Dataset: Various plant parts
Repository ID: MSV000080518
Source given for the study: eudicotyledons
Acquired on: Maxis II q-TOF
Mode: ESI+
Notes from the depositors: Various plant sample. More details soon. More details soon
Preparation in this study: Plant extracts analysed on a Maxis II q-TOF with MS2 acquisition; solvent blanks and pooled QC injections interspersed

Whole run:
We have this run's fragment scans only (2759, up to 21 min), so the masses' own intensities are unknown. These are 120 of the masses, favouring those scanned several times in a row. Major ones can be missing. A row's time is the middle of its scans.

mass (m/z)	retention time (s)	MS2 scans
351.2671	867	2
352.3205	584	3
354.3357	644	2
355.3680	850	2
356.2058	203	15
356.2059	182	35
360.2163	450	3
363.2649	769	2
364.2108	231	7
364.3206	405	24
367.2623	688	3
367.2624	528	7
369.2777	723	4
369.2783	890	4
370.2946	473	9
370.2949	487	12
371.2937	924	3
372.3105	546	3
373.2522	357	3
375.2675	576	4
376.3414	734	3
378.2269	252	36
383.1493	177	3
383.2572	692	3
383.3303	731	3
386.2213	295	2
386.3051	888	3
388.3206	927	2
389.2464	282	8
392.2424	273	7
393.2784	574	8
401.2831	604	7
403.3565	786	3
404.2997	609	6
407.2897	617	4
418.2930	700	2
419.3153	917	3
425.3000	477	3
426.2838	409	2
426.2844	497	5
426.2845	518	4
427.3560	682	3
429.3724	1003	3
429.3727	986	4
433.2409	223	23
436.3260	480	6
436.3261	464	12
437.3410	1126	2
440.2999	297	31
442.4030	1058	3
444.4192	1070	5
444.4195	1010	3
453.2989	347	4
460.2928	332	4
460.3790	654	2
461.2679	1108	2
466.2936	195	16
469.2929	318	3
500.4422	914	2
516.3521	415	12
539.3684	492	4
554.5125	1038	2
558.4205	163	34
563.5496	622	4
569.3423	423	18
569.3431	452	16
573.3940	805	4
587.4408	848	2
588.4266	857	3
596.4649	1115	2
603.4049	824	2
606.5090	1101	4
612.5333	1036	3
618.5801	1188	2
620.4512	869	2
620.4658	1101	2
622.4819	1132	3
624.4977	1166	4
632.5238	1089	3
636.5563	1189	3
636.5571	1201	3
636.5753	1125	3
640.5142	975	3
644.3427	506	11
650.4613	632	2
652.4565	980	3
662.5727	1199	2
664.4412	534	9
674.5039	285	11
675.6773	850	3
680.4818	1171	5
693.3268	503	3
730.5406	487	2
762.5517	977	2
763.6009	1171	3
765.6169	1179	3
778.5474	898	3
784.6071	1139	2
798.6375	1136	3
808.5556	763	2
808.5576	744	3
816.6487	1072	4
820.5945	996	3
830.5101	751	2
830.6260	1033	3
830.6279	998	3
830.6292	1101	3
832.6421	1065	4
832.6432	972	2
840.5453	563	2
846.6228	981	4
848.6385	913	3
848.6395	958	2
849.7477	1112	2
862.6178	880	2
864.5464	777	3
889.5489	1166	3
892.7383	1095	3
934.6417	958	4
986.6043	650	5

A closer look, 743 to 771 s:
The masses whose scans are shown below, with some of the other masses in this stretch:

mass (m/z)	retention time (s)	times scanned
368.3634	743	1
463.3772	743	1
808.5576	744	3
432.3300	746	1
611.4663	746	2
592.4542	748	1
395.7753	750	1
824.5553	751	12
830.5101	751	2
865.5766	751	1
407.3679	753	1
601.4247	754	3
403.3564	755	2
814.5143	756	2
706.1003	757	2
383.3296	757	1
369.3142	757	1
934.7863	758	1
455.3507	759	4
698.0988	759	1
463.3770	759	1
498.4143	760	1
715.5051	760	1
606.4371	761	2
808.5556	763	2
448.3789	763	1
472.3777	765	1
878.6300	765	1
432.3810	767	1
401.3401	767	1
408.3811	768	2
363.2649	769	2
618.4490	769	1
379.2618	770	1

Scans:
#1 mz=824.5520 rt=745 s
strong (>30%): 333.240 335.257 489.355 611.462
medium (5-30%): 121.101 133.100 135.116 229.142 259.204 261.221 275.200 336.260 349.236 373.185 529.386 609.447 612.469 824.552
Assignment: No confident formula. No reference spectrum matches.

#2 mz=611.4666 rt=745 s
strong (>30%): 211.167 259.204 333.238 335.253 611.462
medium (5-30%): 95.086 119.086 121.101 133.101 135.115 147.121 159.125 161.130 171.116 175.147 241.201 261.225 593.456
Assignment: The ion is C39H63O5+.

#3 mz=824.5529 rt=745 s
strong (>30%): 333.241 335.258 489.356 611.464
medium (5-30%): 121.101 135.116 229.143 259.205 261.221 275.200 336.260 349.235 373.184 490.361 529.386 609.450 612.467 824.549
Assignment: No confident formula. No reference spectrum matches.

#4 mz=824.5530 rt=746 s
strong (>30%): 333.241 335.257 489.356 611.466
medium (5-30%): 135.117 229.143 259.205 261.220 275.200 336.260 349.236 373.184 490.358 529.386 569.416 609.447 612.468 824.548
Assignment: No confident formula. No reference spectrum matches.

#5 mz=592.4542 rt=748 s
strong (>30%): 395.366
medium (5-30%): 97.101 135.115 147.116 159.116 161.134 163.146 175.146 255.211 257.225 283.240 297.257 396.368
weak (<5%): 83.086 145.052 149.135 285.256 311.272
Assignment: Tentative: Stigmasterol glucoside (C35H58O6, [M+NH4]+), C12CCC(C(C)C=CC(CC)C(C)C)C1(C)CCC1C2CC=C2CC(OC3OC(CO)C(O)C(O)C3O)CCC21C, or a close isomer.
Annotated peaks: 159.116 C12H15+; 255.211 C19H27+; 257.225 C19H29+; 283.240 C21H31+; 297.257 C22H33+; 311.272 C23H35+; 395.366 C29H47+

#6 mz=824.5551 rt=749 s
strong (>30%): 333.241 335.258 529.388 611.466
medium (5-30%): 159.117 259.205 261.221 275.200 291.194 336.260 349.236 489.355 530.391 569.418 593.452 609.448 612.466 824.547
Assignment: By mass alone: 159.117 C12H15+. No confident formula. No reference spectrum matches.

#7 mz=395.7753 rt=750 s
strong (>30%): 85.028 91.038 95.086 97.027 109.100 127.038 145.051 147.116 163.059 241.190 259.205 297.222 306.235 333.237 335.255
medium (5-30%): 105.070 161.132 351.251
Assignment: By mass alone: 127.038 C6H7O3+, 109.100 C8H13+, 105.070 C8H9+, 95.086 C7H11+, 91.038 C3H7O3+, 85.028 C4H5O2+. No confident formula. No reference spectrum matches.

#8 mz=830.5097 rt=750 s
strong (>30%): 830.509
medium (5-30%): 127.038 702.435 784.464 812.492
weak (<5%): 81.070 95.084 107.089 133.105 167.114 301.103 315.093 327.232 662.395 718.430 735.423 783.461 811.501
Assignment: By mass alone: 81.070 C6H9+. No confident formula. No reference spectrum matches.

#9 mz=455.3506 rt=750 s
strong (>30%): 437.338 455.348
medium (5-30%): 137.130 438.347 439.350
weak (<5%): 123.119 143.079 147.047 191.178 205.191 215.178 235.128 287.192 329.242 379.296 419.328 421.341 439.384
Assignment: Likely formula C30H46O3 ([M+H]+, ion C30H47O3+).
Annotated peaks: 191.178 C14H23+; 419.328 C30H43O+; 437.338 C30H45O2+; 438.347 C30H46O2+•; 455.348 C30H47O3+ (precursor)

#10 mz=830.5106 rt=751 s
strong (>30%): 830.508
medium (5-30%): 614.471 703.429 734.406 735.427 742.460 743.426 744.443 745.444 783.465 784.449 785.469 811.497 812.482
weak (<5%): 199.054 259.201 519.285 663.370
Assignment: No confident formula. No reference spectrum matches.

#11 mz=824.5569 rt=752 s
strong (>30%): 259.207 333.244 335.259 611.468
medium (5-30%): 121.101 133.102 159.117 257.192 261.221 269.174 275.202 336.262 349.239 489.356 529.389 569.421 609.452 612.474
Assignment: By mass alone: 159.117 C12H15+. No confident formula. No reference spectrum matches.

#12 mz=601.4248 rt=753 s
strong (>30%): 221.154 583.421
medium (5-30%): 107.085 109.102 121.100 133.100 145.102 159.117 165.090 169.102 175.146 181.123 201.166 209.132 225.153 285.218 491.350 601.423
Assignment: Tentative composition C40H57O4+. A better scan would help confirm this.
Annotated peaks: 107.085 C8H11+; 109.102 C8H13+; 159.117 C12H15+; 165.090 C10H13O2+; 209.132 C16H17+; 221.154 C14H21O2+; 491.350 C33H47O3+; 601.423 C40H57O4+ (precursor)

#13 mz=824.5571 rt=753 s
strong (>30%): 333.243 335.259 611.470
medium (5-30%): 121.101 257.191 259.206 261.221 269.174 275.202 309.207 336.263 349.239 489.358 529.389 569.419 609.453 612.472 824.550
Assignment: No confident formula. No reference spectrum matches.

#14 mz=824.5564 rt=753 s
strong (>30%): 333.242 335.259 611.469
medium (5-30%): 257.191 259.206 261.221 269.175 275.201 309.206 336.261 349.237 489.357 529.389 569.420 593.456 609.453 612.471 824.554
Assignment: No confident formula. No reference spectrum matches.

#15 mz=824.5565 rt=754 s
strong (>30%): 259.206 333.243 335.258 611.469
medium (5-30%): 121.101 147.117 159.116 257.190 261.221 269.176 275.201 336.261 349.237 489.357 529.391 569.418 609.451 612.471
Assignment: By mass alone: 159.116 C12H15+. No confident formula. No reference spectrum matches.

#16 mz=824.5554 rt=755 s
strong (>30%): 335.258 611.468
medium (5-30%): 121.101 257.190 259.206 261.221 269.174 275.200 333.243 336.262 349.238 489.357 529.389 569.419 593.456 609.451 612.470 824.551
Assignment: No confident formula. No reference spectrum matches.

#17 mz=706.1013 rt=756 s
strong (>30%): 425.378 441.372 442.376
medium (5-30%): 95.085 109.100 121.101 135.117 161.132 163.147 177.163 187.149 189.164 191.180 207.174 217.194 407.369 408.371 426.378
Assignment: By mass alone: 163.147 C12H19+, 109.100 C8H13+, 95.085 C7H11+. No confident formula. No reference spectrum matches.

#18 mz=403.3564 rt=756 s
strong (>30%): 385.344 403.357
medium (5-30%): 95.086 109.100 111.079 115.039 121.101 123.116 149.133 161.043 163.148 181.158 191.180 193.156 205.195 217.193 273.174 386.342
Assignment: Likely formula C27H46O2 ([M+H]+, ion C27H47O2+).
Annotated peaks: 95.086 C7H11+; 111.079 C7H11O+; 163.148 C12H19+; 181.158 C12H21O+; 205.195 C15H25+; 217.193 C16H25+; 385.344 C27H45O+; 403.357 C27H47O2+ (precursor)

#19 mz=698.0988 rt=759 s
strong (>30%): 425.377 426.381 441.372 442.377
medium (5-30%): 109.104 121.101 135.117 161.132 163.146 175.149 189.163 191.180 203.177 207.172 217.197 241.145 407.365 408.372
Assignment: No confident formula. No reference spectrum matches.

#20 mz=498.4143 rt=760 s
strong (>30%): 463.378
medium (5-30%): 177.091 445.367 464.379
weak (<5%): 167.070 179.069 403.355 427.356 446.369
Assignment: Likely formula C29H52O5 ([M+NH4]+, ion C29H56NO5+).
Annotated peaks: 177.091 C11H13O2+; 445.367 C29H49O3+; 463.378 C29H51O4+

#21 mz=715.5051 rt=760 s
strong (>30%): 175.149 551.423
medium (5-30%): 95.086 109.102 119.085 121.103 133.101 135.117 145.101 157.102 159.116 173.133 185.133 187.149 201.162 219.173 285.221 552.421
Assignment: By mass alone: 159.116 C12H15+, 145.101 C11H13+, 119.085 C9H11+, 109.102 C8H13+. No confident formula. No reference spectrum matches.

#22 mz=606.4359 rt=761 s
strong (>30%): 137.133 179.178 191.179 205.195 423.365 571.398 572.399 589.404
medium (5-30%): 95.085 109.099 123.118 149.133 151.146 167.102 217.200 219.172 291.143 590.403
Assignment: Mass differences fit H2O + NH3 to 571.398. By mass alone: 95.085 C7H11+. No confident formula. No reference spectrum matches.

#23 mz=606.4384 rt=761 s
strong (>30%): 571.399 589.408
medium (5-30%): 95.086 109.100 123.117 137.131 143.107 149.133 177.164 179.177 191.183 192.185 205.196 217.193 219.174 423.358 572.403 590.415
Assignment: No confident formula. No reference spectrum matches.

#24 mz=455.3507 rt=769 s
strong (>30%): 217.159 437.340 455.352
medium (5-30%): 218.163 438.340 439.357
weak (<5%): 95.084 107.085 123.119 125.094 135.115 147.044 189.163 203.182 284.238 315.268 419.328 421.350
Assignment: The ion is C30H47O3+.

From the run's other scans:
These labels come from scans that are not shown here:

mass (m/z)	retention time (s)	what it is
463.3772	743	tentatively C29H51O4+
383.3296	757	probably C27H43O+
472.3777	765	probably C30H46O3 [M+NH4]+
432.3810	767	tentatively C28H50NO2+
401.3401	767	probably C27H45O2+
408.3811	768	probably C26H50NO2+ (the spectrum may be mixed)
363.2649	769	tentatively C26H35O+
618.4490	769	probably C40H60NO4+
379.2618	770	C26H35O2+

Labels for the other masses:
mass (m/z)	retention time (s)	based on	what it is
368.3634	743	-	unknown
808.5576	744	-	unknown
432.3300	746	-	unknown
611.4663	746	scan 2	probably C39H63O5+
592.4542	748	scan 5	tentatively Stigmasterol glucoside or an isomer, C35H58O6 [M+NH4]+
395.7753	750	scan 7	unknown
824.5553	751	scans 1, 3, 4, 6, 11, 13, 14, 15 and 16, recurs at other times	unknown (perhaps background, or a peak's tail)
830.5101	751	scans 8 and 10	unknown
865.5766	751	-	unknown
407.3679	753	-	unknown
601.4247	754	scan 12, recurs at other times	tentatively C40H57O4+ (perhaps background, or a peak's tail)
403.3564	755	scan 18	probably C27H46O2 [M+H]+
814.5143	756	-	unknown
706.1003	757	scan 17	unknown
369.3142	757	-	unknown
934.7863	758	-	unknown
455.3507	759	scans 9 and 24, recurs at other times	probably C30H46O3 [M+H]+ (perhaps background, or a peak's tail)
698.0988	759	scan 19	unknown
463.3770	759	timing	probably [M+H-H2O]+ of the molecule that gives 498.4143 (C29H52O5)
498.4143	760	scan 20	probably C29H52O5 [M+NH4]+
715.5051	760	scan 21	unknown
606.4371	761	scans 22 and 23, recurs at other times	unknown (perhaps background, or a peak's tail)
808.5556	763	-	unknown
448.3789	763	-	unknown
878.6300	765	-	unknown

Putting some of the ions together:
- At 760 s, 2 masses probably come from one molecule, C29H52O5: 498.4143 [M+NH4]+ and 463.3770 [M+H-H2O]+.